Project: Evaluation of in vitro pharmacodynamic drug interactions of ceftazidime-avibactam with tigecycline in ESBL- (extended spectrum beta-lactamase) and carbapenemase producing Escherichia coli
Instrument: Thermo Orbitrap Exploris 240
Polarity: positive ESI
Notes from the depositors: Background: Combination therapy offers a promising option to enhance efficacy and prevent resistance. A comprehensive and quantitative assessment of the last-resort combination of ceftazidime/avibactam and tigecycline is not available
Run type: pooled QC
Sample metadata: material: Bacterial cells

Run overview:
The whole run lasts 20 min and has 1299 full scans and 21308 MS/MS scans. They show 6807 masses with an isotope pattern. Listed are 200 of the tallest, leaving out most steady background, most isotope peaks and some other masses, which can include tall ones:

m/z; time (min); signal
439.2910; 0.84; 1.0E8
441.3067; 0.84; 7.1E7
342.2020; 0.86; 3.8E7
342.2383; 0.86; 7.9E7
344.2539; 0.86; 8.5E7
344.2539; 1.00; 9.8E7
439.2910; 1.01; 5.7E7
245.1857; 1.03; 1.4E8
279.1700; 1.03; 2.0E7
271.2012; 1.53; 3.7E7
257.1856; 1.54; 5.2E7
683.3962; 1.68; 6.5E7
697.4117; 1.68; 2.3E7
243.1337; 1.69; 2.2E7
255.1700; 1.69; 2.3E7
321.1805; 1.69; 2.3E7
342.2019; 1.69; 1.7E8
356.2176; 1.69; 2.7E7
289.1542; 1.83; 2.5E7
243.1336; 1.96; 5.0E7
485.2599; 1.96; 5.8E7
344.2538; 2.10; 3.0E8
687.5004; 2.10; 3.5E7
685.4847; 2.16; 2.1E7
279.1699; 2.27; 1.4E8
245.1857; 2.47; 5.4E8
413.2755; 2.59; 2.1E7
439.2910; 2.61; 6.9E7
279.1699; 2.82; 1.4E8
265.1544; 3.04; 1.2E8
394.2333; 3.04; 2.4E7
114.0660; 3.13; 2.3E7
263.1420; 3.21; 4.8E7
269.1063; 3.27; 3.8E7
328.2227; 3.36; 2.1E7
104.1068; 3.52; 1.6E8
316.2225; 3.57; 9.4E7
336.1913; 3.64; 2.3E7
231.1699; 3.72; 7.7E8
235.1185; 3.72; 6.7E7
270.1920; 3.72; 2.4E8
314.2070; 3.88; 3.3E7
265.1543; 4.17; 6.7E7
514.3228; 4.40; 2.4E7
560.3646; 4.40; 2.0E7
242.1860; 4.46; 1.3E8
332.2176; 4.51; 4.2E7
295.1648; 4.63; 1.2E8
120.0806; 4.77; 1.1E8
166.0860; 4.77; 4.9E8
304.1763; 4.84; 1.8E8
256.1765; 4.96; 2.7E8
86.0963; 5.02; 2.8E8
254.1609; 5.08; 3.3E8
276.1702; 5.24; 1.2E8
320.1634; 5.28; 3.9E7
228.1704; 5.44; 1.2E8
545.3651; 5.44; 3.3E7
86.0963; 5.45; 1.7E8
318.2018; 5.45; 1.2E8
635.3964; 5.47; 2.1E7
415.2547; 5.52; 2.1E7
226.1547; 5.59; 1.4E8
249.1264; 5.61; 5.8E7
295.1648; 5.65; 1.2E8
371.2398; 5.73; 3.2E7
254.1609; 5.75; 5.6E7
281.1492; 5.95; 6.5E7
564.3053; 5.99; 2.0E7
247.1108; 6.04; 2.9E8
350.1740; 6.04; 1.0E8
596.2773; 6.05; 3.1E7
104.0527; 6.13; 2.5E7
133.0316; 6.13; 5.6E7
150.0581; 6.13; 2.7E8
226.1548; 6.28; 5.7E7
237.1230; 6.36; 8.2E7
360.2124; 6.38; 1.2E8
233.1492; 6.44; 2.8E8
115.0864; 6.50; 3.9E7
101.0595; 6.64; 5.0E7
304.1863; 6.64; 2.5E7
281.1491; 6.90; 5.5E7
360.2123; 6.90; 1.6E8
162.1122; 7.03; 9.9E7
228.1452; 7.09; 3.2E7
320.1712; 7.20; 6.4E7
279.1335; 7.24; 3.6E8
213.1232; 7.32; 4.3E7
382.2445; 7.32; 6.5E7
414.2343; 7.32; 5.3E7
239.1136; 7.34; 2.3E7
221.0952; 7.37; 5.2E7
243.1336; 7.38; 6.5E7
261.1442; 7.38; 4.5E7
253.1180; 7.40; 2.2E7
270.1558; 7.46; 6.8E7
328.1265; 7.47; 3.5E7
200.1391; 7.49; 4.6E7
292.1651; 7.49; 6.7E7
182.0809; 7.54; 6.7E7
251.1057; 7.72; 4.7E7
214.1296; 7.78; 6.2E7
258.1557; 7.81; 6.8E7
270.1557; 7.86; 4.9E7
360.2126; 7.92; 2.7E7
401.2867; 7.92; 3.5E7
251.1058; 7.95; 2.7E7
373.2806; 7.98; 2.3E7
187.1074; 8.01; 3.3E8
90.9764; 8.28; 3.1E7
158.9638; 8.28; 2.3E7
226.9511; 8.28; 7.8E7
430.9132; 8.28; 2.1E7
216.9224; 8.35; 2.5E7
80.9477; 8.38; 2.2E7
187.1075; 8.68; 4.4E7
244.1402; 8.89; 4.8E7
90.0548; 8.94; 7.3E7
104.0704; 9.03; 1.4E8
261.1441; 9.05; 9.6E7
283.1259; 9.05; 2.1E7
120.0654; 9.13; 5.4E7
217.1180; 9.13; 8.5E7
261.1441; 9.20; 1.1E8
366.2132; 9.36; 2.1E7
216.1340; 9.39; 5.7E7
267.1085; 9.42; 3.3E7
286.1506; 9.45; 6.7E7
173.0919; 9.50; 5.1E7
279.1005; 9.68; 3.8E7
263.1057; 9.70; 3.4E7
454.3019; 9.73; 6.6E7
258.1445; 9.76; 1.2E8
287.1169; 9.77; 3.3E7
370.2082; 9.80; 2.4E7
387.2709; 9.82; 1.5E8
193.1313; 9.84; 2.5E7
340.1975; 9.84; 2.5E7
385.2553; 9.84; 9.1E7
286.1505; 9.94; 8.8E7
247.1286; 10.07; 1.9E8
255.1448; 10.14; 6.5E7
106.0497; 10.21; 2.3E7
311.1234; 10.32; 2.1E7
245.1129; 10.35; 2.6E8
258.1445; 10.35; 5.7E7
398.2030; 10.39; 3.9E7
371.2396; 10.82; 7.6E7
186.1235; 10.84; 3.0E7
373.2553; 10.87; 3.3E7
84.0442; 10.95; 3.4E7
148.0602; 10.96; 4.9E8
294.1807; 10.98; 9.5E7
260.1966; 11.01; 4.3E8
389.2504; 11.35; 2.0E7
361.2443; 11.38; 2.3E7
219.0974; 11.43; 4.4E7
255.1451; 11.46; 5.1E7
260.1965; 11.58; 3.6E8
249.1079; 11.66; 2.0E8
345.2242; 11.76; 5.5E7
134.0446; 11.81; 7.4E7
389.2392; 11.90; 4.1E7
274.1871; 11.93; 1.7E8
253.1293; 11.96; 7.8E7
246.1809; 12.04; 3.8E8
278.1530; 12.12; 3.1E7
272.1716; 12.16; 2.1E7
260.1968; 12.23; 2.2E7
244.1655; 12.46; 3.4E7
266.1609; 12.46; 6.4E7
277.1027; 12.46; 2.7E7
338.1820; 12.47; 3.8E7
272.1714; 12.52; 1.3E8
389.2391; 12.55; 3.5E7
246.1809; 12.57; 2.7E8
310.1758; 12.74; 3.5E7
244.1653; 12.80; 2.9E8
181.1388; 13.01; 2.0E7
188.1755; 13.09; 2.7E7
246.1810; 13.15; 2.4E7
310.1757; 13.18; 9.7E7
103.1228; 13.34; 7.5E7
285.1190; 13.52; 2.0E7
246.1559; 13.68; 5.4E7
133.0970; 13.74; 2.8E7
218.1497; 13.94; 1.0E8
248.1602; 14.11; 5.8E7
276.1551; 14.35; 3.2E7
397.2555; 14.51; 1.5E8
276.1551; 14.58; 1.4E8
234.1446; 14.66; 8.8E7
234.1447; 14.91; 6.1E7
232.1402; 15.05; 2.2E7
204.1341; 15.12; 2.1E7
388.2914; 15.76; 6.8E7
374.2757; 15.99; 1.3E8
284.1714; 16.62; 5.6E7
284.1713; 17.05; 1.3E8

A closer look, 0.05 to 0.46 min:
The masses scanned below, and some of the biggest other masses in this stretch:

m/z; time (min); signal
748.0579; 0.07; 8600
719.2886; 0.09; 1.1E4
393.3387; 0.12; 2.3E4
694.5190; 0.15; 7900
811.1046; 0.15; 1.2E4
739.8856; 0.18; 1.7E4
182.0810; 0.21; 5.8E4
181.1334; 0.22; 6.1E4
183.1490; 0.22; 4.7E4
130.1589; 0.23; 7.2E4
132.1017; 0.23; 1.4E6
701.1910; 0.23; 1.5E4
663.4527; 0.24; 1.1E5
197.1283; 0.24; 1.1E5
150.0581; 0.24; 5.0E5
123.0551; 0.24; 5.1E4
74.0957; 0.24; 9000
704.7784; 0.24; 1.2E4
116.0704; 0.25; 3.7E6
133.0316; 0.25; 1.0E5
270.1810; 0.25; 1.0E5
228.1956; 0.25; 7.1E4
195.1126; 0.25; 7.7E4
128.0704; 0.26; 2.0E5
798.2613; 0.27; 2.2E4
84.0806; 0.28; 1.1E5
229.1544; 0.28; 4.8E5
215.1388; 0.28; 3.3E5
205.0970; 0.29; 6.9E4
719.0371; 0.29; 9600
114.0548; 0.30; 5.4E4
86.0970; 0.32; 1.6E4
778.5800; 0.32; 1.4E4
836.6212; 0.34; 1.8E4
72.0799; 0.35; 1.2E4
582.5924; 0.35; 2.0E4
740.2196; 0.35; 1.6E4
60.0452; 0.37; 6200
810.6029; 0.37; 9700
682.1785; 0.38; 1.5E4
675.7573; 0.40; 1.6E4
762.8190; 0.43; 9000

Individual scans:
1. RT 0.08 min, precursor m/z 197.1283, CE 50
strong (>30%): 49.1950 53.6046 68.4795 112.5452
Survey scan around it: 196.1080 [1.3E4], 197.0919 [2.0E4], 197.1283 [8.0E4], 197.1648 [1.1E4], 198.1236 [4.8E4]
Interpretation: Ion formula C10H17N2O2+; adduct and structure open. A better scan would help confirm this. Much of the strong signal is not assigned to this ion.

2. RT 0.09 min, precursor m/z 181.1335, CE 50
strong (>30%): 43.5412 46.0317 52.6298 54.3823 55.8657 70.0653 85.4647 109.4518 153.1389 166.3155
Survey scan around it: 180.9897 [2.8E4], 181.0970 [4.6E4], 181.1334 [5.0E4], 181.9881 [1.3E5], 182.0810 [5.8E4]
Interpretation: Likely formula C10H16N2O ([M+H]+, ion C10H17N2O+). Much of the strong signal is not assigned to this ion. The spectrum may be mixed.

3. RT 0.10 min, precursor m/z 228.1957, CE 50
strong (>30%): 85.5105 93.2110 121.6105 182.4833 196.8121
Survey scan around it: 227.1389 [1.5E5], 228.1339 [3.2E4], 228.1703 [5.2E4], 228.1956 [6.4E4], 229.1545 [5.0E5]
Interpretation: Ion formula C13H26NO2+; adduct and structure open. A better scan would help confirm this. The spectrum may be mixed.

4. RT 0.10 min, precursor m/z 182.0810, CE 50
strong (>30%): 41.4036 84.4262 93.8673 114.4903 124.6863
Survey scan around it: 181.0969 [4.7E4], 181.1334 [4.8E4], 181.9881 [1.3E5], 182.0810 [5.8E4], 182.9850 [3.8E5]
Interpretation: Ion formula C9H12NO3+; adduct and structure open. A better scan would help confirm this. Much of the strong signal is not assigned to this ion. The spectrum may be mixed.

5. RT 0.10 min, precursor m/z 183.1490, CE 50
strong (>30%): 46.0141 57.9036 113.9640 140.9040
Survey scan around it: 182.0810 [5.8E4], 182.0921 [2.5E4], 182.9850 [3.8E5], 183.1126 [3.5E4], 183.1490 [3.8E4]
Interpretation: Ion formula C10H19N2O+; adduct and structure open. A better scan would help confirm this. Much of the strong signal is not assigned to this ion. The spectrum may be mixed.

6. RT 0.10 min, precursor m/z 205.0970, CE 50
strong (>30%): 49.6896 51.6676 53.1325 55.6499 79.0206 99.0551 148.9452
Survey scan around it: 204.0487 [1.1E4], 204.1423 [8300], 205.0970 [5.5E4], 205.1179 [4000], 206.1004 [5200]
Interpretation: Ion formula probably C11H13N2O2+. Much of the strong signal is not assigned to this ion.

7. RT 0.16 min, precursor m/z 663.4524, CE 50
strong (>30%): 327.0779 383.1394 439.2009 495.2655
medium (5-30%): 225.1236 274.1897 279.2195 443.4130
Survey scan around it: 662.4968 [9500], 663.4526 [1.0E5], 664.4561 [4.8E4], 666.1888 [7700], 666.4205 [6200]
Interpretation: [M+H]+ of C42H63O4P; probably Tris(2,4-di-tert-butylphenyl)phosphate, CC(C)(C)c1ccc(OP(=O)(Oc2ccc(C(C)(C)C)cc2C(C)(C)C)Oc2ccc(C(C)(C)C)cc2C(C)(C)C)c(C(C)(C)C)c1 or a near isomer. Estimated probability 0.78.
Ranked candidates for C42H63O4P [M+H]+:
- Tris(2,4-di-tert-butylphenyl)phosphate, CC(C)(C)c1ccc(OP(=O)(Oc2ccc(C(C)(C)C)cc2C(C)(C)C)Oc2ccc(C(C)(C)C)cc2C(C)(C)C)c(C(C)(C)C)c1, p=40%
- tris(3,5-ditert-butylphenyl) phosphate, CC(C)(C)c1cc(OP(=O)(Oc2cc(C(C)(C)C)cc(C(C)(C)C)c2)Oc2cc(C(C)(C)C)cc(C(C)(C)C)c2)cc(C(C)(C)C)c1, p=3%
- something else, p=57%
Annotated peaks:
- 327.0779 C18H16O4P+
- 383.1394 C22H24O4P+
- 495.2655 C30H40O4P+

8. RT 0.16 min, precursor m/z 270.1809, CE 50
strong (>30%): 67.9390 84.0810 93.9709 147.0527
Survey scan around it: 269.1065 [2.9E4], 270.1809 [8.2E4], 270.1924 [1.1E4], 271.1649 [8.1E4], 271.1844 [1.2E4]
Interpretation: Ion formula C13H24N3O3+; adduct and structure open. A better scan would help confirm this. Much of the strong signal is not assigned to this ion.

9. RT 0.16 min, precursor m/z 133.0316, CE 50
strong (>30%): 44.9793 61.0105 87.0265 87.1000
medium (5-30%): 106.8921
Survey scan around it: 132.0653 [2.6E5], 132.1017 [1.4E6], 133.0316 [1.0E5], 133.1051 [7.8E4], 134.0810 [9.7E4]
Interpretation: Ion formula probably C5H9O2S+. Estimated probability 0.78.
Annotated peaks:
- 44.9793 CHS+ (loss of C4H8O2)
- 61.0105 C2H5S+ (loss of C3H4O2)
- 87.0265 C4H7S+ (loss of CH2O2)

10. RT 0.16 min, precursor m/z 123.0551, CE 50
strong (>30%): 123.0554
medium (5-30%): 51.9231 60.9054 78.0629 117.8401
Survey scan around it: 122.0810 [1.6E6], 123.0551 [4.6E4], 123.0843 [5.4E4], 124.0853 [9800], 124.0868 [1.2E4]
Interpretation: Ion formula probably C6H7N2O+. Much of the strong signal is not assigned to this ion. The spectrum may be mixed.

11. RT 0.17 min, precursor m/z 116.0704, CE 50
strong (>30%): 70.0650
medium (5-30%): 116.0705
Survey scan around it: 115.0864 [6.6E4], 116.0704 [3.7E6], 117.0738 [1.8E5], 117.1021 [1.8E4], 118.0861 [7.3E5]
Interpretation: Tentatively Proline, O=C(O)C1CCCN1 or a related isomer (C5H9NO2, [M+H]+). Estimated probability 0.66.
Ranked candidates for C5H9NO2 [M+H]+:
- Proline, O=C(O)C1CCCN1, p=45%
- something else, p=55%
Annotated peaks:
- 70.0650 C4H8N+ (loss of CH2O2)
- 116.0705 precursor

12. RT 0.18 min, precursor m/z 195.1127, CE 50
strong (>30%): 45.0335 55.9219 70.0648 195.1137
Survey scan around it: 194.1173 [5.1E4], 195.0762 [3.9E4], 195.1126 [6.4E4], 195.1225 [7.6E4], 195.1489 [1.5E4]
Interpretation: Likely formula C10H14N2O2 ([M+H]+, ion C10H15N2O2+). Estimated probability 0.72. The spectrum may be mixed.
Ranked candidates for C10H14N2O2 [M+H]+:
- O=C1C2CCCN2C(=O)C2CCCN12, p=16%
- something else, p=84%
Annotated peaks:
- 45.0335 C2H5O+
- 70.0648 C4H8N+
- 195.1137 precursor

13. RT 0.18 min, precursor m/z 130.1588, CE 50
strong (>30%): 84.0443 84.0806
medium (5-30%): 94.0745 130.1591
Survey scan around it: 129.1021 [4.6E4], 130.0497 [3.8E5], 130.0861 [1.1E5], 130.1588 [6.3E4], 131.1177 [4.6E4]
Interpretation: Ion formula probably C8H20N+. Much of the strong signal is not assigned to this ion. The spectrum may be mixed.

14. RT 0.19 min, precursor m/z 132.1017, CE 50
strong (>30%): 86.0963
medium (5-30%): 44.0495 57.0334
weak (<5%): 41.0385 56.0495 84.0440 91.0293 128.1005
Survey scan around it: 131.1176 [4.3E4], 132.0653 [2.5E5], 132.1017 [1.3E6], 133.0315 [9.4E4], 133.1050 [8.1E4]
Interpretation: [M+H]+ of C6H13NO2; probably Leucine, CC(C)CC(N)C(=O)O or a near isomer. Estimated probability 0.83. Class: Carboxylic acids and derivatives.
Annotated peaks:
- 44.0495 C2H6N+ (loss of C4H8O2)
- 56.0495 C3H6N+ (loss of C3H8O2)
- 57.0334 C3H5O+ (loss of C3H9NO)
- 86.0963 C5H12N+ (loss of CH2O2)

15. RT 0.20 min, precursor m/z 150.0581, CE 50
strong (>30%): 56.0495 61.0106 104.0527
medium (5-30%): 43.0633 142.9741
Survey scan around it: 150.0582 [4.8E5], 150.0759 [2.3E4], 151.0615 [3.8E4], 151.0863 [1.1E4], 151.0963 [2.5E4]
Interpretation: Likely formula C5H11NO2S ([M+H]+, ion C5H12NO2S+). Estimated probability 0.89.
Ranked candidates for C5H11NO2S [M+H]+:
- Methionine, CSCCC(N)C(=O)O, p=48%
- something else, p=52%
Annotated peaks:
- 56.0495 C3H6N+ (loss of C2H6O2S)
- 61.0106 C2H5S+ (loss of C3H7NO2)
- 104.0527 C4H10NS+ (loss of CH2O2)

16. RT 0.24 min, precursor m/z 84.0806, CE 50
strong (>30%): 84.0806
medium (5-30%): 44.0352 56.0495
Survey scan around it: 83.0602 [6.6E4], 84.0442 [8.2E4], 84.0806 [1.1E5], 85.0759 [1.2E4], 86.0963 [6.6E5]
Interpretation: Ion formula C5H10N+; adduct and structure open. A better scan would help confirm this. Estimated probability 0.98.
Ranked candidates:
- Prolinol, OCC1CCCN1 as [M+H-H2O]+, p=24%
- piperidin-3-ol, OC1CCCNC1 as [M+H-H2O]+, p=9%
- Tetrahydropyridine, C1=CNCCC1 as [M+H]+, p=4%
- something else, p=63%
Annotated peaks:
- 56.0495 C3H6N+ (loss of C2H4)
- 84.0806 precursor

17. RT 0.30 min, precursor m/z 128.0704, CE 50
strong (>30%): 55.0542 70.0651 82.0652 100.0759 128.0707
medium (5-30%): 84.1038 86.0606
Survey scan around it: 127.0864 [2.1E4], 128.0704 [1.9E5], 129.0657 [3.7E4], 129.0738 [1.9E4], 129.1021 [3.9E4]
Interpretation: Ion formula C6H10NO2+; adduct and structure open. Estimated probability 0.99.
Ranked candidates for C6H9NO2 [M+H]+:
- 5,6,7,7a-tetrahydro-3H-pyrrolo[1,2-c][1,3]oxazol-1-one, O=C1OCN2CCCC12, p=21%
- something else, p=79%
Annotated peaks:
- 55.0542 C4H7+ (loss of C2H3NO2)
- 70.0651 C4H8N+ (loss of C2H2O2)
- 82.0652 C5H8N+ (loss of CH2O2)
- 86.0606 C4H8NO+ (loss of C2H2O)
- 100.0759 C5H10NO+ (loss of CO)
- 128.0707 precursor

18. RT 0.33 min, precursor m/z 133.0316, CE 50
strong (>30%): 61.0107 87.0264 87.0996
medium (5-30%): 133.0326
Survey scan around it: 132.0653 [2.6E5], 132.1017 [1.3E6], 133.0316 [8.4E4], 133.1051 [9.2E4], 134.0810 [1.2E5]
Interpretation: Ion formula C5H9O2S+; adduct and structure open. Estimated probability 0.99.
Annotated peaks:
- 61.0107 C2H5S+ (loss of C3H4O2)
- 87.0264 C4H7S+ (loss of CH2O2)
- 133.0326 precursor

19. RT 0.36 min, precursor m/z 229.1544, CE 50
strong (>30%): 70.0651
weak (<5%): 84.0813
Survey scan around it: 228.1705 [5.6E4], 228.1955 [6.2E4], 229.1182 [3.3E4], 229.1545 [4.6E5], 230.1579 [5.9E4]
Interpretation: Likely formula C11H20N2O3 ([M+H]+, ion C11H21N2O3+). Estimated probability 0.87.
Annotated peaks:
- 70.0651 C4H8N+

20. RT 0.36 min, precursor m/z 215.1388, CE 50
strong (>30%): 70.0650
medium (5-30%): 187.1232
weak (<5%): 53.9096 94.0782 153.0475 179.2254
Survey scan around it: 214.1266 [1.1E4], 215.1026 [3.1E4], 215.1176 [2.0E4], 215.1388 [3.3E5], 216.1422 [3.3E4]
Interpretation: Ion formula probably C10H19N2O3+. Estimated probability 0.84.
Ranked candidates for C10H18N2O3 [M+H]+:
- H-Pro-Val-OH, CC(C)C(NC(=O)C1CCCN1)C(=O)O, p=10%
- something else, p=90%
Annotated peaks:
- 70.0650 C4H8N+

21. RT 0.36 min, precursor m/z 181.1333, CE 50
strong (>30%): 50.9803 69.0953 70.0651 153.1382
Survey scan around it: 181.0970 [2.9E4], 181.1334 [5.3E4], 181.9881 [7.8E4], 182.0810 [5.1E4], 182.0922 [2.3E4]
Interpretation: Likely formula C10H16N2O ([M+H]+, ion C10H17N2O+). Estimated probability 0.77.
Ranked candidates for C10H16N2O [M+H]+:
- Smipine, O=CN1CCCCC1C1=NCCC1, p=37%
- 2-(3,4-dihydro-2H-pyrrol-4-yl)piperidine-1-carbaldehyde, O=CN1CCCCC1C1C=NCC1, p=9%
- something else, p=54%
Annotated peaks:
- 70.0651 C4H8N+
- 153.1382 C9H17N2+ (loss of CO)

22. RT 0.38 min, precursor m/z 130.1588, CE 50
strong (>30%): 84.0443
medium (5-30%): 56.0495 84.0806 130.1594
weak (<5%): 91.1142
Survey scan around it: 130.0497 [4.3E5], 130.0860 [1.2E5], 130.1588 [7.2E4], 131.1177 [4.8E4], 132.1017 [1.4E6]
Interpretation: Ion formula probably C8H20N+. Much of the strong signal is not assigned to this ion. The spectrum may be mixed.

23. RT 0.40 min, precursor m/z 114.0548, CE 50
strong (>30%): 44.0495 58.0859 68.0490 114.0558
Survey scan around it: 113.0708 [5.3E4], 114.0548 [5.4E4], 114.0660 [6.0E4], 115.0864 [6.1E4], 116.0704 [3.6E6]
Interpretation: Likely formula C5H7NO2 ([M+H]+, ion C5H8NO2+). Estimated probability 0.83. The spectrum may be mixed.
Ranked candidates for C5H7NO2 [M+H]+:
- Propargylglycine, C#CCC(N)C(=O)O, p=32%
- 2,5-Dihydro-1H-pyrrole-2-carboxylic acid, O=C(O)C1C=CCN1, p=5%
- Acetic acid, 2-(prop-2-ynylamino)-, C#CCNCC(=O)O, p=4%
- something else, p=59%
Annotated peaks:
- 44.0495 C2H6N+ (loss of C3H2O2)
- 68.0490 C4H6N+ (loss of CH2O2)
- 114.0558 precursor

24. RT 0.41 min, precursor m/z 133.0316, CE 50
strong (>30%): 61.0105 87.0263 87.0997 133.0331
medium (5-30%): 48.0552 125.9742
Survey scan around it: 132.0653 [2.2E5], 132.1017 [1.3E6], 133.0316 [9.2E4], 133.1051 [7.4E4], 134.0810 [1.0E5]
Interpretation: Likely formula C5H8O2S ([M+H]+, ion C5H9O2S+). Estimated probability 0.81.
Ranked candidates for C5H8O2S [M+H]+:
- THTC, O=C(O)C1CCCS1, p=28%
- 4-methylsulfanyloxolan-2-one, CSC1COC(=O)C1, p=3%
- something else, p=69%
Annotated peaks:
- 61.0105 C2H5S+ (loss of C3H4O2)
- 87.0263 C4H7S+ (loss of CH2O2)
- 133.0331 precursor

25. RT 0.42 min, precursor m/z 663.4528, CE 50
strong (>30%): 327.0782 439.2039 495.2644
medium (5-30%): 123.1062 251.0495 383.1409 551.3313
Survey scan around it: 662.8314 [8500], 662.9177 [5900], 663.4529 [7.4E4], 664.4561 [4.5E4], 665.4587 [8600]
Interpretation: Candidate ion formulas, none certain: C42H64O4P+ 0.77. The first would be C42H63O4P as [M+H]+. Under C42H64O4P+: fragments: 495.2644 C30H40O4P+, 439.2039 C26H32O4P+, 383.1409 C22H24O4P+, 327.0782 C18H16O4P+. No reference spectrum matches.

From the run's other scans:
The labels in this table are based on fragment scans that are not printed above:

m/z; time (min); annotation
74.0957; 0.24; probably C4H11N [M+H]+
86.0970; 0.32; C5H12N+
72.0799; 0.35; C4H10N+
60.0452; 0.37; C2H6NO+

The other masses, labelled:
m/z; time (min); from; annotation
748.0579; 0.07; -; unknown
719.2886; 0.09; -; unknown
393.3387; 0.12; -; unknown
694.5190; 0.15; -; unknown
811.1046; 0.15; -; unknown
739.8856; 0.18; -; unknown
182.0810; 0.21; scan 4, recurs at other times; probably C9H12NO3+ (the spectrum may be mixed) (perhaps background, or a peak's tail)
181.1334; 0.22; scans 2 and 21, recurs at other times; probably C10H16N2O [M+H]+ (the spectrum may be mixed) (perhaps background, or a peak's tail)
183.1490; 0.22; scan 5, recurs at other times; probably C10H19N2O+ (the spectrum may be mixed) (perhaps background, or a peak's tail)
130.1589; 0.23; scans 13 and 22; tentatively C8H20N+ (the spectrum may be mixed)
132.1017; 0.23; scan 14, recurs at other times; likely Leucine or an isomer, C6H13NO2 [M+H]+ (perhaps background, or a peak's tail)
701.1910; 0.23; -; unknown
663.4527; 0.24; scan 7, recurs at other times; likely Tris(2,4-di-tert-butylphenyl)phosphate or an isomer, C42H63O4P [M+H]+, usually a lab contaminant (perhaps background, or a peak's tail)
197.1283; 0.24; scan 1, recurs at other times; probably C10H17N2O2+ (the spectrum may be mixed) (perhaps background, or a peak's tail)
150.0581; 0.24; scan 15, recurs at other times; probably C5H11NO2S [M+H]+ (perhaps background, or a peak's tail)
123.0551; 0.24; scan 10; tentatively C6H7N2O+ (the spectrum may be mixed)
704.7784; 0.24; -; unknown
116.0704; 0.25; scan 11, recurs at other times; tentatively Proline or an isomer, C5H9NO2 [M+H]+ (perhaps background, or a peak's tail)
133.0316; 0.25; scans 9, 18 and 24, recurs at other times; probably C5H8O2S [M+H]+ (perhaps background, or a peak's tail)
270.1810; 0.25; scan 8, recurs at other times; probably C13H24N3O3+ (the spectrum may be mixed) (perhaps background, or a peak's tail)
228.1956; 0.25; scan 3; probably C13H26NO2+ (the spectrum may be mixed)
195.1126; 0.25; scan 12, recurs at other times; probably C10H14N2O2 [M+H]+ (the spectrum may be mixed) (perhaps background, or a peak's tail)
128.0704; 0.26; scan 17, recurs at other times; C6H10NO2+ (perhaps background, or a peak's tail)
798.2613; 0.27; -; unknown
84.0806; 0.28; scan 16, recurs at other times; probably C5H10N+ (perhaps background, or a peak's tail)
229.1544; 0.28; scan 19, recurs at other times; probably C11H20N2O3 [M+H]+ (perhaps background, or a peak's tail)
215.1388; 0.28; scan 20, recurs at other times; tentatively C10H19N2O3+ (perhaps background, or a peak's tail)
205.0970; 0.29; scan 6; tentatively C11H13N2O2+ (the spectrum may be mixed)
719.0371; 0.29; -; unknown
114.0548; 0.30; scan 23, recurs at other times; probably C5H7NO2 [M+H]+ (the spectrum may be mixed) (perhaps background, or a peak's tail)
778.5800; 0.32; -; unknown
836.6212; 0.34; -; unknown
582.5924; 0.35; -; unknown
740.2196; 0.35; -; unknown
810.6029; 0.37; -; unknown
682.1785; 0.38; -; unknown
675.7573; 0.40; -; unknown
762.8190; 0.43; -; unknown